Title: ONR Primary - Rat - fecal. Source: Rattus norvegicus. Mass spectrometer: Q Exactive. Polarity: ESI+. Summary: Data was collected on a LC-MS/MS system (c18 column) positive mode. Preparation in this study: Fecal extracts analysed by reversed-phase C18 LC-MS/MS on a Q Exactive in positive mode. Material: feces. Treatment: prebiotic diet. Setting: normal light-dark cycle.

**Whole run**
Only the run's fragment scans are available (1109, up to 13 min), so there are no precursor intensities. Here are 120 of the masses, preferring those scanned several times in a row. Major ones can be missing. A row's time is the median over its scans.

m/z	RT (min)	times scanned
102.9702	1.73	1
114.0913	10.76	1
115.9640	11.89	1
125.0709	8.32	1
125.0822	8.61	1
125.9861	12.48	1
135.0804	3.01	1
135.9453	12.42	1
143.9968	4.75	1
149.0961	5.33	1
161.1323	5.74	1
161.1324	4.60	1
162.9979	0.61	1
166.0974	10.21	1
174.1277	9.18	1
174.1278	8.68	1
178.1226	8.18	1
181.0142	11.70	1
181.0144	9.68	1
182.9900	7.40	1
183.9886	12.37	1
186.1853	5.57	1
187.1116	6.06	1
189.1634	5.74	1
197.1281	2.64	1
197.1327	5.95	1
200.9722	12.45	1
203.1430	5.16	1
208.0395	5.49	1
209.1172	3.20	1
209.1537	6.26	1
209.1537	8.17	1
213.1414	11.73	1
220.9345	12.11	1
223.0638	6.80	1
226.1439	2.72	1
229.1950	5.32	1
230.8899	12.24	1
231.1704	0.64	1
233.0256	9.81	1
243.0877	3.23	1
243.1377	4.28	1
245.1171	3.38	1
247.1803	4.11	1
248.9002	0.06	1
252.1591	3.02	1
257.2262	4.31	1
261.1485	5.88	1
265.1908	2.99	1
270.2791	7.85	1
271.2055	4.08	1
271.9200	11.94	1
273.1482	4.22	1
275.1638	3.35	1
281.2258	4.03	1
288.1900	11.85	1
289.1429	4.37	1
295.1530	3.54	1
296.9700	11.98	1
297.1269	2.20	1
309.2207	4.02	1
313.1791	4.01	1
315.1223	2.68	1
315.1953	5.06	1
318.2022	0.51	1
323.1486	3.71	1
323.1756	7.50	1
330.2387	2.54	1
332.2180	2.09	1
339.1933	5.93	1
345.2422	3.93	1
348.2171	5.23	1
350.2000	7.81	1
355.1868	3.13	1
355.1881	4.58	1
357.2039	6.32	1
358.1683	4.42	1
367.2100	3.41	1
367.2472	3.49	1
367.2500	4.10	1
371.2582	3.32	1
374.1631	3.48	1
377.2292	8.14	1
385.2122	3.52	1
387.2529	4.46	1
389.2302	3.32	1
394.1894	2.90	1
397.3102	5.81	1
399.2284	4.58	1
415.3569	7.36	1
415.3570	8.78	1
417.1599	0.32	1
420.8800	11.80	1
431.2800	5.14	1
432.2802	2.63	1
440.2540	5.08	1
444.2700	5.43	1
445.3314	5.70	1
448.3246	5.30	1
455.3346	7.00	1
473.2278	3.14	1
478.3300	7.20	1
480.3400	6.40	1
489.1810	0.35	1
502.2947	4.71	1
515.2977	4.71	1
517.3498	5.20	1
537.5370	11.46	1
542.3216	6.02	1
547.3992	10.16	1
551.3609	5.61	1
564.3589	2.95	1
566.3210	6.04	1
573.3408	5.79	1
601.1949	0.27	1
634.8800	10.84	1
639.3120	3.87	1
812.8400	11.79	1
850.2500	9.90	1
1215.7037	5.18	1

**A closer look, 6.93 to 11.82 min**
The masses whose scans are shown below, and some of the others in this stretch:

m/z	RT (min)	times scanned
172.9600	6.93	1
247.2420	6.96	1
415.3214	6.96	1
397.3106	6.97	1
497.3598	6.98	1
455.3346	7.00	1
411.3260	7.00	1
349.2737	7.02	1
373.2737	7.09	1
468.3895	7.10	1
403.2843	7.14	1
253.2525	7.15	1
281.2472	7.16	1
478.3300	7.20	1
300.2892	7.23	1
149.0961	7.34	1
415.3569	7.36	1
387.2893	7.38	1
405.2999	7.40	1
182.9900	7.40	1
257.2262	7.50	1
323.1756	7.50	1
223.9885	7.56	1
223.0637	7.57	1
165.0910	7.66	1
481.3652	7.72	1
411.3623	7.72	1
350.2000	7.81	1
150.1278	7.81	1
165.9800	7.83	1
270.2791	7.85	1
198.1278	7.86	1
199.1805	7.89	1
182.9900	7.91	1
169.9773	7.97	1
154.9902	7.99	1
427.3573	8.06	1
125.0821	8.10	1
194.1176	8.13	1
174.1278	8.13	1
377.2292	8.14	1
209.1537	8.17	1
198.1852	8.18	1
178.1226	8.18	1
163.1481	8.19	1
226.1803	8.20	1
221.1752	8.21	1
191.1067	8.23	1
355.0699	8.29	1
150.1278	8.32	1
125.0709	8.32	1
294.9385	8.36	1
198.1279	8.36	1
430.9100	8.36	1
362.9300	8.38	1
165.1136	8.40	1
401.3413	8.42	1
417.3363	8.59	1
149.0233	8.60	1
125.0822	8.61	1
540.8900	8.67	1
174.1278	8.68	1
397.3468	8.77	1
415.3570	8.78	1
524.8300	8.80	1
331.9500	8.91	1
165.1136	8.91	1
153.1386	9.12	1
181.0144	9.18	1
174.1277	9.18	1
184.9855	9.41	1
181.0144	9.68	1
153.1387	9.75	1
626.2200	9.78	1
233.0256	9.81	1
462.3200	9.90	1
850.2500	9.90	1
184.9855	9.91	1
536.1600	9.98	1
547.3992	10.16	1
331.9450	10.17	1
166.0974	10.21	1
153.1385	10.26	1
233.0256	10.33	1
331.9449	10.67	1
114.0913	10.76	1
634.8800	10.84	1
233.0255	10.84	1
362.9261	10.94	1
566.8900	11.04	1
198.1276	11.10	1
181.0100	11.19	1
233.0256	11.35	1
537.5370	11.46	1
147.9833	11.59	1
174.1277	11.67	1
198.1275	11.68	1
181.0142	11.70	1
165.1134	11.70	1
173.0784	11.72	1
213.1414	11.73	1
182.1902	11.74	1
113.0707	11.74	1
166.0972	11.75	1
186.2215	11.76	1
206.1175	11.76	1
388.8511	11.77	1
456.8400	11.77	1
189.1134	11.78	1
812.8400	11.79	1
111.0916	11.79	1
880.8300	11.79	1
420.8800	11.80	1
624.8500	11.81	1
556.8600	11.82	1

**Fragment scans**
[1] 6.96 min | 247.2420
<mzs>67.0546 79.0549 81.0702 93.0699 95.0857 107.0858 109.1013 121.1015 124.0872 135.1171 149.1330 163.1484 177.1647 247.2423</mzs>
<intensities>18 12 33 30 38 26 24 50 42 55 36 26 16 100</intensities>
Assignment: Ion formula C18H31+; adduct and structure open. (p = 1.00).
Peak formulas, by exact mass:
67.0546: C5H7+
79.0549: C6H7+
81.0702: C6H9+
93.0699: C7H9+
95.0857: C7H11+
107.0858: C8H11+
109.1013: C8H13+
121.1015: C9H13+
135.1171: C10H15+
149.1330: C11H17+ loss of C7H14
163.1484: C12H19+ loss of C6H12
177.1647: C13H21+ loss of C5H10
247.2423: precursor

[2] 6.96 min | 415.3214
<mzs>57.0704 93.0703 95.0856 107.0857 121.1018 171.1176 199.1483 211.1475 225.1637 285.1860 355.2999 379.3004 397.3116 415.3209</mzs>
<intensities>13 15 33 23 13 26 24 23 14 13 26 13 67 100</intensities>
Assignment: Ion formula C27H43O3+; adduct and structure open. (p = 0.99).
Peak formulas, by exact mass:
57.0704: C4H9+
93.0703: C7H9+
95.0856: C7H11+
107.0857: C8H11+
121.1018: C9H13+
171.1176: C13H15+
199.1483: C15H19+
211.1475: C16H19+
225.1637: C17H21+
285.1860: C19H25O2+
355.2999: C25H39O+ loss of C2H4O2
379.3004: C27H39O+ loss of 2 H2O
397.3116: C27H41O2+ loss of H2O
415.3209: precursor

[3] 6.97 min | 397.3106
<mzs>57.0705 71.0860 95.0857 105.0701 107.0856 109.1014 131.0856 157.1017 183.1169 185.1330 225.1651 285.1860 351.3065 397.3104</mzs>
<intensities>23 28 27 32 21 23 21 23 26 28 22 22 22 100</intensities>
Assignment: Ion formula C27H41O2+; adduct and structure open. (p = 1.00).
Peak formulas, by exact mass:
57.0705: C4H9+
71.0860: C5H11+
95.0857: C7H11+
105.0701: C8H9+
107.0856: C8H11+
109.1014: C8H13+
131.0856: C10H11+
157.1017: C12H13+
183.1169: C14H15+
185.1330: C14H17+
285.1860: C19H25O2+
397.3104: precursor

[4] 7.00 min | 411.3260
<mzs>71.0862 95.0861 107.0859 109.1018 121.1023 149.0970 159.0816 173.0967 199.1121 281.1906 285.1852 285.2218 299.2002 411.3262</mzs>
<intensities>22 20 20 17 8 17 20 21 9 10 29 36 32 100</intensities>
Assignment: Ion formula C28H43O2+; adduct and structure open. (p = 0.98).
Peak formulas, by exact mass:
71.0862: C5H11+
95.0861: C7H11+
107.0859: C8H11+
109.1018: C8H13+
149.0970: C10H13O+
159.0816: C11H11O+
173.0967: C12H13O+
199.1121: C14H15O+
281.1906: C20H25O+
285.1852: C19H25O2+
285.2218: C20H29O+
299.2002: C20H27O2+
411.3262: precursor

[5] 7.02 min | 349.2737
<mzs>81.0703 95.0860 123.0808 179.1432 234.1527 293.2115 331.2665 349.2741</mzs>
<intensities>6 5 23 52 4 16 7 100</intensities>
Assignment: Ion formula C22H37O3+; adduct and structure open. (p = 0.99).
Peak formulas, by exact mass:
81.0703: C6H9+
95.0860: C7H11+
123.0808: C8H11O+
179.1432: C12H19O+
293.2115: C18H29O3+ loss of C4H8
349.2741: precursor

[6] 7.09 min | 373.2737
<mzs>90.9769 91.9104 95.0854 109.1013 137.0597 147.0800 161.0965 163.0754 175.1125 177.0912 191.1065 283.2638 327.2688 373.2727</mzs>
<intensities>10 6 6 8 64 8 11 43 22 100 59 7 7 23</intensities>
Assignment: Ion formula C24H37O3+; adduct and structure open. (p = 0.99).
Peak formulas, by exact mass:
95.0854: C7H11+
109.1013: C8H13+
137.0597: C8H9O2+
147.0800: C10H11O+
161.0965: C11H13O+
163.0754: C10H11O2+
175.1125: C12H15O+
177.0912: C11H13O2+
191.1065: C12H15O2+
327.2688: C23H35O+ loss of CH2O2
373.2727: precursor

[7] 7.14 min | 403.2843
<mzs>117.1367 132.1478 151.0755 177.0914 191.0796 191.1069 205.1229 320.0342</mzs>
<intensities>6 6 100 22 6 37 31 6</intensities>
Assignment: Ion formula C25H39O4+; adduct and structure open. (p = 1.00).
Peak formulas, by exact mass:
151.0755: C9H11O2+
177.0914: C11H13O2+
191.1069: C12H15O2+
205.1229: C13H17O2+

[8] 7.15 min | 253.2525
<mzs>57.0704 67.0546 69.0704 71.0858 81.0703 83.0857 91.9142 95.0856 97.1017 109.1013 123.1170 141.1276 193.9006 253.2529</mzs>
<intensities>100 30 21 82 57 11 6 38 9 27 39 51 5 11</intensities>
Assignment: Ion formula C17H33O+; adduct and structure open. (p = 1.00). Likely class: Fatty Acyls.
Peak formulas, by exact mass:
57.0704: C4H9+
67.0546: C5H7+
69.0704: C5H9+
71.0858: C5H11+
81.0703: C6H9+
83.0857: C6H11+
95.0856: C7H11+
97.1017: C7H13+
109.1013: C8H13+
123.1170: C9H15+
141.1276: C9H17O+
253.2529: precursor

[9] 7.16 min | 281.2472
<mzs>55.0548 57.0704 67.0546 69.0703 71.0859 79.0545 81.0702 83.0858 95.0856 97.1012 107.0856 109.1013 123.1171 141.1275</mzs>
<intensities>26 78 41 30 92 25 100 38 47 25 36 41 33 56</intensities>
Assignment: Ion formula C18H33O2+; adduct and structure open. (p = 1.00).
Peak formulas, by exact mass:
55.0548: C4H7+
57.0704: C4H9+
67.0546: C5H7+
69.0703: C5H9+
71.0859: C5H11+
79.0545: C6H7+
81.0702: C6H9+
83.0858: C6H11+
95.0856: C7H11+
97.1012: C7H13+
107.0856: C8H11+
109.1013: C8H13+
123.1171: C9H15+
141.1275: C9H17O+

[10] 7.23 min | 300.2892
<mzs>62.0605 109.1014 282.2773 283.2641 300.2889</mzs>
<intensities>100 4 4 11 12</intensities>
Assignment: Level 2: Palmitoylethanolamide | C18H37NO2 | [M+H]+ | CCCCCCCCCCCCCCCC(=O)NCCO Shorthand NAE 16:0. The spectrum does not place double bonds or branches.
Peak formulas, by exact mass:
62.0605: C2H8NO+
109.1014: C8H13+
283.2641: C18H35O2+ loss of NH3
300.2889: precursor

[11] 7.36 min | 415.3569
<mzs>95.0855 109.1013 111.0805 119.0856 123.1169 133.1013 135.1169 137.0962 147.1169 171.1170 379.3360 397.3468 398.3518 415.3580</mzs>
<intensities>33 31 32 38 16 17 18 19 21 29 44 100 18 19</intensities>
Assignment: C28H47O2+; most likely C28H46O2 as [M+H]+. No structure assigned. (p = 0.88). Likely class: Steroids and steroid derivatives.
Peak formulas, by exact mass:
95.0855: C7H11+
109.1013: C8H13+
111.0805: C7H11O+
119.0856: C9H11+
123.1169: C9H15+
133.1013: C10H13+
135.1169: C10H15+
137.0962: C9H13O+
147.1169: C11H15+
171.1170: C13H15+
379.3360: C28H43+ loss of 2 H2O
397.3468: C28H45O+ loss of H2O
415.3580: precursor

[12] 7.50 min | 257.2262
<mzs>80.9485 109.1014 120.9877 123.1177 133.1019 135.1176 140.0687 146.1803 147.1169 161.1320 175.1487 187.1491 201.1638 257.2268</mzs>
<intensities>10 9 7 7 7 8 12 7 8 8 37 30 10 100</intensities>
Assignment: Ion formula C19H29+; adduct and structure open. (p = 0.99).
Peak formulas, by exact mass:
109.1014: C8H13+
123.1177: C9H15+
133.1019: C10H13+
135.1176: C10H15+
147.1169: C11H15+
161.1320: C12H17+ loss of C7H12
175.1487: C13H19+ loss of C6H10
187.1491: C14H19+ loss of C5H10
201.1638: C15H21+ loss of C4H8
257.2268: precursor

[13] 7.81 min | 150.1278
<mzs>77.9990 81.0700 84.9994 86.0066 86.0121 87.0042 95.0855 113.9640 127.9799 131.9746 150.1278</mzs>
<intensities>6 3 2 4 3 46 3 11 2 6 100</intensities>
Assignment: Best ion formula, uncertain: C10H16N+.

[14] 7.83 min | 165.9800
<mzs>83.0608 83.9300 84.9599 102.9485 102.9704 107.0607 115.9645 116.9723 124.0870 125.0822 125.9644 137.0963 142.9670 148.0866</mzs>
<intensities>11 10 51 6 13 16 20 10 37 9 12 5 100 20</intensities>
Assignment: Reads as inorganic or metal-containing ion. A better scan would help confirm this. (p = 0.78)

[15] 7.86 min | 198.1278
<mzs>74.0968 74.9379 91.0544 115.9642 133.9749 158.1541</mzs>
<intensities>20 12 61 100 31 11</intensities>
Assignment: Ion formula C14H16N+; adduct and structure open. Some main peaks are unassigned, so the spectrum may be mixed.

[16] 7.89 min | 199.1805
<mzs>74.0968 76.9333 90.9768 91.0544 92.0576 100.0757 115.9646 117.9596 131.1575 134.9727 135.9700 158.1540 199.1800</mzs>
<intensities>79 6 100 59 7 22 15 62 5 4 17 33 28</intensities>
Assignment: Best ion formula, uncertain: C11H23N2O+.

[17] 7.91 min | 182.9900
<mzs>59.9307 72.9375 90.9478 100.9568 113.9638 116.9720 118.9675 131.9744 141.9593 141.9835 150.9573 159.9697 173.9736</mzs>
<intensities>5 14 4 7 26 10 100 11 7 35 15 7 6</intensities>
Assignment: Reads as inorganic or metal-containing ion. (p = 0.80)

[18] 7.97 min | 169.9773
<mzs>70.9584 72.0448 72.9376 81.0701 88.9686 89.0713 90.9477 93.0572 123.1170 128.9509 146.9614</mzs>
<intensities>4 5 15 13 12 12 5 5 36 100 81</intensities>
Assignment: Reads as inorganic or metal-containing ion. (p = 0.80)

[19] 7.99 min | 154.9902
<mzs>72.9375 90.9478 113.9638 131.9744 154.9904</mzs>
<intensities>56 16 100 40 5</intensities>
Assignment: Reads as inorganic or metal-containing ion. (p = 0.80)

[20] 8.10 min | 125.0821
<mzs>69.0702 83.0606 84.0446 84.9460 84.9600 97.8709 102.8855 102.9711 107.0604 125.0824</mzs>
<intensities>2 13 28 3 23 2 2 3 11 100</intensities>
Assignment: Best ion formula, uncertain: C5H9N4+.

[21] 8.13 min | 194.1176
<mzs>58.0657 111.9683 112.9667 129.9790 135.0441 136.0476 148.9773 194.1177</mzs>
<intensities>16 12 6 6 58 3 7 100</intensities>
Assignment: C11H16NO2+; most likely C11H16NO2 as [M]+. No structure assigned. (p = 0.74).
Possible structures for C11H16NO2 [M]+ (probability):
(4-carboxyphenyl)methyl-trimethylazanium, C[N+](C)(C)Cc1ccc(C(=O)O)cc1: 0.53
other: 0.47
Peak formulas, by exact mass:
58.0657: C3H8N+
135.0441: C8H7O2+ loss of C3H9N
194.1177: precursor

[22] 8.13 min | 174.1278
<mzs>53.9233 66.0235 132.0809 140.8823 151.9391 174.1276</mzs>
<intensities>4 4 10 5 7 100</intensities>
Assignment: C12H16N+; most likely C12H15N as [M+H]+. No structure assigned.

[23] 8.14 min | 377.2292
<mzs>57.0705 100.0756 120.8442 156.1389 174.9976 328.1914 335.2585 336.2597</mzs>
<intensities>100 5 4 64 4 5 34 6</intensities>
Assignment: Fragments with one fitting formula: 156.1389 C9H18NO+, 100.0756 C5H10NO+, 57.0705 C4H9+.

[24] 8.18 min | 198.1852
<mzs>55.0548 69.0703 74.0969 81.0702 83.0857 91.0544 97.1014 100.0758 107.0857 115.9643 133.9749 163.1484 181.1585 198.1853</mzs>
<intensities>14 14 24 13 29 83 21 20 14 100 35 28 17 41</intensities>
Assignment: Ion formula C12H24NO+; adduct and structure open. (p = 0.99).
Peak formulas, by exact mass:
55.0548: C4H7+
69.0703: C5H9+
74.0969: C4H12N+
81.0702: C6H9+
83.0857: C6H11+
91.0544: C7H7+
97.1014: C7H13+
100.0758: C5H10NO+ loss of C7H14
107.0857: C8H11+
163.1484: C12H19+ loss of H2O + NH3
181.1585: C12H21O+ loss of NH3
198.1853: precursor

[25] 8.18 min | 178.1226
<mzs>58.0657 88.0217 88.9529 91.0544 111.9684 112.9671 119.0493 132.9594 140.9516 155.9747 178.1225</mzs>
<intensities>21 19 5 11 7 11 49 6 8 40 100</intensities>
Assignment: Ion formula C11H16NO+; adduct and structure open.

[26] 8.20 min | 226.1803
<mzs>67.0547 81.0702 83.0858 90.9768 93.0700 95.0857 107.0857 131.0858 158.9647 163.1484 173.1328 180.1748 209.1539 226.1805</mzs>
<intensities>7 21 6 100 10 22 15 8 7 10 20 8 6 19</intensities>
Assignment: Ion formula C13H24NO2+; adduct and structure open. Some main peaks are unassigned, so the spectrum may be mixed.

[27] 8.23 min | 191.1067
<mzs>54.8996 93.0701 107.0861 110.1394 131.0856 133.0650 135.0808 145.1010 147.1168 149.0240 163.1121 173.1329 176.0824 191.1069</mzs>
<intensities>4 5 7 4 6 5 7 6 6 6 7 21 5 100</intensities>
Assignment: C12H15O2+; most likely C12H14O2 as [M+H]+. No structure assigned. (p = 0.85).
Possible structures for C12H14O2 [M+H]+ (probability):
Ligustilide, CCCC=C1OC(=O)C2=C1CCC=C2: 0.32
CC1(C=CC=O)CCCc2ccoc21: 0.05
3,8-dimethyl-4,7-dihydro-3H-cyclohepta[b]pyran-2-one, CC1=CC2=C(C=CC1)CC(C)C(=O)O2: 0.04
other: 0.59
Peak formulas, by exact mass:
93.0701: C7H9+ loss of C5H6O2
107.0861: C8H11+ loss of C4H4O2
131.0856: C10H11+ loss of C2H4O2
133.0650: C9H9O+ loss of C3H6O
135.0808: C9H11O+ loss of C3H4O
145.1010: C11H13+ loss of CH2O2
147.1168: C11H15+ loss of CO2
163.1121: C11H15O+ loss of CO
191.1069: precursor

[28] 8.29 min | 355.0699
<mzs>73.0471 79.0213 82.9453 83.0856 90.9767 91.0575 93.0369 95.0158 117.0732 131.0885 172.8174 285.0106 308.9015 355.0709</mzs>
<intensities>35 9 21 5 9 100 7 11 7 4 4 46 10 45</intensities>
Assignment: Reads as siloxane background ion. (p = 0.95)

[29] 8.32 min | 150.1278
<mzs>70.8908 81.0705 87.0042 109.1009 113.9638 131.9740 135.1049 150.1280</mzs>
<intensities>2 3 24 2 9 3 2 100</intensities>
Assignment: Best ion formula, uncertain: C10H16N+.

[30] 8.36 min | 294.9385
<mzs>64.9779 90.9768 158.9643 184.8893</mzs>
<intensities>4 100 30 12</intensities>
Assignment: Reads as salt cluster ion. (p = 0.80)

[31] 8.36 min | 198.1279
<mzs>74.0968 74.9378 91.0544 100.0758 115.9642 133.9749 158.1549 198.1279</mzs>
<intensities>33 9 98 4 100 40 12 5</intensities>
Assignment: Ion formula C14H16N+; adduct and structure open. Some main peaks are unassigned, so the spectrum may be mixed.

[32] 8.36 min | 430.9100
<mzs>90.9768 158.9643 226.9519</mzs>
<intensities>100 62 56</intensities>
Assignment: Reads as salt cluster ion. (p = 0.80)

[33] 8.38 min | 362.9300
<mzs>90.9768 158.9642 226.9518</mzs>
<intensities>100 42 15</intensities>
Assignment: Reads as salt cluster ion. (p = 0.97)

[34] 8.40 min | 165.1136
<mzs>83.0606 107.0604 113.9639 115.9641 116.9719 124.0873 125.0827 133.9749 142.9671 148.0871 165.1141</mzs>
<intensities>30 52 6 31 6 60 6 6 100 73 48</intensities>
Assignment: Best ion formula, uncertain: C8H13N4+. (p = 0.80).
Peak formulas, by exact mass:
83.0606: C4H7N2+ loss of C4H6N2
107.0604: C6H7N2+ loss of C2H6N2
124.0873: C6H10N3+ loss of C2H3N
125.0827: C5H9N4+ loss of C3H4
148.0871: C8H10N3+ loss of NH3
165.1141: precursor

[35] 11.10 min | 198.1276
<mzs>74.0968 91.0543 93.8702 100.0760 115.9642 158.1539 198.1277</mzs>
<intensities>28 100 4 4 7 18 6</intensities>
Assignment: Ion formula C14H16N+; adduct and structure open. (p = 1.00). Likely class: Benzene and substituted derivatives.
Peak formulas, by exact mass:
91.0543: C7H7+
198.1277: precursor

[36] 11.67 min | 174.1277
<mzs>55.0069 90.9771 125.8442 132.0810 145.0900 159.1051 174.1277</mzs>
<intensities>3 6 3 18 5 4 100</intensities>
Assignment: C12H16N+; most likely C12H15N as [M+H]+. No structure assigned. (p = 0.98).
Possible structures for C12H15N [M+H]+ (probability):
2,2,4-Trimethyl-1,2-dihydroquinoline, CC1=CC(C)(C)Nc2ccccc21: 0.47
C=CN=C1C(=C)C=CC=C1C(C)C: 0.04
other: 0.49
Peak formulas, by exact mass:
132.0810: C9H10N+ loss of C3H6
159.1051: C11H13N+•
174.1277: precursor

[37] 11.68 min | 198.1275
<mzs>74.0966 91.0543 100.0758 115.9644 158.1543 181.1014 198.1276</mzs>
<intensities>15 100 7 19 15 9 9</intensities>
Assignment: Ion formula C14H16N+; adduct and structure open. (p = 1.00). Likely class: Benzene and substituted derivatives.
Peak formulas, by exact mass:
91.0543: C7H7+
181.1014: C14H13+ loss of NH3
198.1276: precursor

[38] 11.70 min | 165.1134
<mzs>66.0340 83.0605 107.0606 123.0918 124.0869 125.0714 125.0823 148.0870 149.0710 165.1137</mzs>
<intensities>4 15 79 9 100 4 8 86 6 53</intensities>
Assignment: Ion formula C8H13N4+; adduct and structure open. (p = 1.00).
Peak formulas, by exact mass:
66.0340: C4H4N+ loss of C4H9N3
83.0605: C4H7N2+ loss of C4H6N2
107.0606: C6H7N2+ loss of C2H6N2
123.0918: C7H11N2+ loss of CH2N2
124.0869: C6H10N3+ loss of C2H3N
125.0823: C5H9N4+ loss of C3H4
148.0870: C8H10N3+ loss of NH3
165.1137: precursor

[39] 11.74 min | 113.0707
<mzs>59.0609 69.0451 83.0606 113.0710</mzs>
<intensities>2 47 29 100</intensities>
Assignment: Ion formula C5H9N2O+; adduct and structure open. (p = 1.00). Likely class: Azoles.
Peak formulas, by exact mass:
59.0609: C2H7N2+ loss of C3H2O
69.0451: C3H5N2+ loss of C2H4O
83.0606: C4H7N2+ loss of CH2O
113.0710: precursor

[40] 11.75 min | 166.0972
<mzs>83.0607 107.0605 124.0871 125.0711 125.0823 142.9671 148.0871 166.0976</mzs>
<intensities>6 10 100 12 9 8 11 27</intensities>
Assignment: C8H12N3O+; most likely C8H11N3O as [M+H]+. No structure assigned. (p = 0.88).
Possible structures for C8H11N3O [M+H]+ (probability):
N-(2,5-dimethylpyrimidin-4-yl)acetamide, CC(=O)Nc1nc(C)ncc1C (in silico): 0.09
CC(=O)Nc1cnc(C)nc1C (in silico): 0.04
CC(=O)Nc1nc(C)cnc1C (in silico): 0.04
other: 0.83
Peak formulas, by exact mass:
83.0607: C4H7N2+ loss of C4H5NO
107.0605: C6H7N2+ loss of C2H5NO
124.0871: C6H10N3+ loss of C2H2O
125.0711: C6H9N2O+ loss of C2H3N
148.0871: C8H10N3+ loss of H2O
166.0976: precursor

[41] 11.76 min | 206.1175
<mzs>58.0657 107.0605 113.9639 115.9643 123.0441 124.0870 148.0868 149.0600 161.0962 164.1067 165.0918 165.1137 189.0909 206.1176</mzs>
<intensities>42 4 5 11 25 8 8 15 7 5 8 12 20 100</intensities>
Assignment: Ion formula C12H16NO2+; adduct and structure open. (p = 0.99).
Peak formulas, by exact mass:
58.0657: C3H8N+
123.0441: C7H7O2+ loss of C5H9N
149.0600: C9H9O2+ loss of C3H7N
161.0962: C11H13O+ loss of CH3NO
164.1067: C10H14NO+ loss of C2H2O
165.0918: C10H13O2+ loss of C2H3N
189.0909: C12H13O2+ loss of NH3
206.1176: precursor

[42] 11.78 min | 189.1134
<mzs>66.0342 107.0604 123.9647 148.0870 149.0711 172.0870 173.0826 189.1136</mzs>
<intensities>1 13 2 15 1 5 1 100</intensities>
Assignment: Ion formula C10H13N4+; adduct and structure open. (p = 0.99).
Peak formulas, by exact mass:
66.0342: C4H4N+
107.0604: C6H7N2+ loss of C4H6N2
148.0870: C8H10N3+ loss of C2H3N
172.0870: C10H10N3+ loss of NH3
173.0826: C9H9N4+ loss of CH4
189.1136: precursor

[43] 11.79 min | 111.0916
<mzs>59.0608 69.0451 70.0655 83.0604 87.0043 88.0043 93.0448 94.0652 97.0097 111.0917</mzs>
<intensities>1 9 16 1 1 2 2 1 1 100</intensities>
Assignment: Ion formula C6H11N2+; adduct and structure open. (p = 1.00).
Peak formulas, by exact mass:
59.0608: C2H7N2+ loss of C4H4
69.0451: C3H5N2+ loss of C3H6
70.0655: C4H8N+ loss of C2H3N
83.0604: C4H7N2+ loss of C2H4
94.0652: C6H8N+ loss of NH3
111.0917: precursor

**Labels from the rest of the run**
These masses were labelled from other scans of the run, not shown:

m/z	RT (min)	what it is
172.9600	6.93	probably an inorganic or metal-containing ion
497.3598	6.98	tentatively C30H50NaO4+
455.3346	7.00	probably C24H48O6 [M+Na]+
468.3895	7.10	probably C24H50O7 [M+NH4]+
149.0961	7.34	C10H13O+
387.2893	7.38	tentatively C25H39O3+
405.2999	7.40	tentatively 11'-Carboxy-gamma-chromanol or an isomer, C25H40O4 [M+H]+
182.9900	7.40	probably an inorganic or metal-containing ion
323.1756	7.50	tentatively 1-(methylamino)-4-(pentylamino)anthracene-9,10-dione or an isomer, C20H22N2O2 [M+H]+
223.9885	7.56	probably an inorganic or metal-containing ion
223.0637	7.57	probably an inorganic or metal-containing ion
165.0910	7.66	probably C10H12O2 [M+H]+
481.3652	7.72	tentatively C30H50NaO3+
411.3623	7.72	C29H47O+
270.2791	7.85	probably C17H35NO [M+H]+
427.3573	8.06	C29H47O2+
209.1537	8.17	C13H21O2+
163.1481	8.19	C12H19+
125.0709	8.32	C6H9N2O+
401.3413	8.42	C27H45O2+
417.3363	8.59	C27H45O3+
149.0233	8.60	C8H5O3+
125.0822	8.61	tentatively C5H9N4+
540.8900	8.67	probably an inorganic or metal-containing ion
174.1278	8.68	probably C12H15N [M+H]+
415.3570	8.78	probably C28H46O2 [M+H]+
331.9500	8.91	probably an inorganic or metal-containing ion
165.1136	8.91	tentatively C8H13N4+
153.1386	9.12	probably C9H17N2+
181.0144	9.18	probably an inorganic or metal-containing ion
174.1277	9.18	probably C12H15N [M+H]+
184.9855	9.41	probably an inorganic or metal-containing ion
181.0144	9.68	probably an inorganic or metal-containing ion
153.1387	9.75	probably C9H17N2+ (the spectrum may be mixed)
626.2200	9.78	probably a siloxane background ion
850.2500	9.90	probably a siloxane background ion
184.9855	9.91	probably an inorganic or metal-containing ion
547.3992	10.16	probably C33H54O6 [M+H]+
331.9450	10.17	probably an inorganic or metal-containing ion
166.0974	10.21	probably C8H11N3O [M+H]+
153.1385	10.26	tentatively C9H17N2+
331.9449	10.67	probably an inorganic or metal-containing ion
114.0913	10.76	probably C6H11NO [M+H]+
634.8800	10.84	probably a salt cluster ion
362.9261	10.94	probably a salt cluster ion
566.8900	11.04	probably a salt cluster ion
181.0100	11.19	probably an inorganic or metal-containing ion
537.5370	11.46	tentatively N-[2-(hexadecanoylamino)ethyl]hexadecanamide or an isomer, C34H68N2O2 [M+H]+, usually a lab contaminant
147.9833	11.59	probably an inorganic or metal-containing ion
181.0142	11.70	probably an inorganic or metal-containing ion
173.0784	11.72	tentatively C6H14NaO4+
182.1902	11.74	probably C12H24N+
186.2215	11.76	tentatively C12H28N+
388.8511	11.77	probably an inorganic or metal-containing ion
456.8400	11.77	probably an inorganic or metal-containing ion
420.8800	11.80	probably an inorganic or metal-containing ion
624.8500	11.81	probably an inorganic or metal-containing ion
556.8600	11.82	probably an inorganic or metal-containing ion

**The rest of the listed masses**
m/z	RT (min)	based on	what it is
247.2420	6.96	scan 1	C18H31+
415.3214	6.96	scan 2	C27H43O3+
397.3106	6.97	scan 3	C27H41O2+
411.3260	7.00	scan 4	C28H43O2+
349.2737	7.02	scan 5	C22H37O3+
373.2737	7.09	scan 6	C24H37O3+
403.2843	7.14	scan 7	C25H39O4+
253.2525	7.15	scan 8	C17H33O+
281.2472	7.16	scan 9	C18H33O2+
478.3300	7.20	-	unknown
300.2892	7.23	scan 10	putatively Palmitoylethanolamide or an isomer, C18H37NO2 [M+H]+
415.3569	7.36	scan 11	probably C28H46O2 [M+H]+
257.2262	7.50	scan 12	C19H29+
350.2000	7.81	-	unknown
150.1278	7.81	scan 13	tentatively C10H16N+
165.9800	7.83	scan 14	probably an inorganic or metal-containing ion
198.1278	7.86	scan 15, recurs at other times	probably C14H16N+ (the spectrum may be mixed) (perhaps background, or a peak's tail)
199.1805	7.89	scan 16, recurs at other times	tentatively C11H23N2O+ (perhaps background, or a peak's tail)
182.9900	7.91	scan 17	probably an inorganic or metal-containing ion
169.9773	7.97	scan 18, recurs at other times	probably an inorganic or metal-containing ion (perhaps background, or a peak's tail)
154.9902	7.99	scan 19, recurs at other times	probably an inorganic or metal-containing ion (perhaps background, or a peak's tail)
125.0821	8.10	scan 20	tentatively C5H9N4+
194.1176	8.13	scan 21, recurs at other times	probably C11H16NO2 [M]+ (perhaps background, or a peak's tail)
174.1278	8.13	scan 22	probably C12H15N [M+H]+
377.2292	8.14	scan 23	unknown
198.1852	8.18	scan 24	C12H24NO+
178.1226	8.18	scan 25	probably C11H16NO+
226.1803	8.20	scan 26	probably C13H24NO2+ (the spectrum may be mixed)
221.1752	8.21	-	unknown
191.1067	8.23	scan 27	probably C12H14O2 [M+H]+
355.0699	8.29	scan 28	probably a siloxane background ion
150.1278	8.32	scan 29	tentatively C10H16N+
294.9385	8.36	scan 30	probably a salt cluster ion
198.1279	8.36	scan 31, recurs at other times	probably C14H16N+ (the spectrum may be mixed) (perhaps background, or a peak's tail)
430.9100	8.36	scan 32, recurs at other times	probably a salt cluster ion (perhaps background, or a peak's tail)
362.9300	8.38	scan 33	probably a salt cluster ion
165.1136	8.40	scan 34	tentatively C8H13N4+
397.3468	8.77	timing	probably [M+H-H2O]+ of the molecule that gives 415.3570 (C28H46O2)
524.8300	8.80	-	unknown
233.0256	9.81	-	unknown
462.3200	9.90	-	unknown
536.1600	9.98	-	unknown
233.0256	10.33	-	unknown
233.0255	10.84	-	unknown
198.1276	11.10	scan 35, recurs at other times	C14H16N+ (perhaps background, or a peak's tail)
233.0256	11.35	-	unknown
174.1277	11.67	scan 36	probably C12H15N [M+H]+
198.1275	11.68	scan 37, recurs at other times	C14H16N+ (perhaps background, or a peak's tail)
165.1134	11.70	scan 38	C8H13N4+
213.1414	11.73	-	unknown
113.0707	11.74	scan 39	C5H9N2O+
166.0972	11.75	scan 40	probably C8H11N3O [M+H]+
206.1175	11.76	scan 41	C12H16NO2+
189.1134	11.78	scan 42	C10H13N4+
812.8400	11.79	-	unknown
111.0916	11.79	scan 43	C6H11N2+
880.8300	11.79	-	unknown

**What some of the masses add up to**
- At 8.78 min, 2 masses probably come from one molecule, C28H46O2: 415.3570 [M+H]+ and 397.3468 [M+H-H2O]+.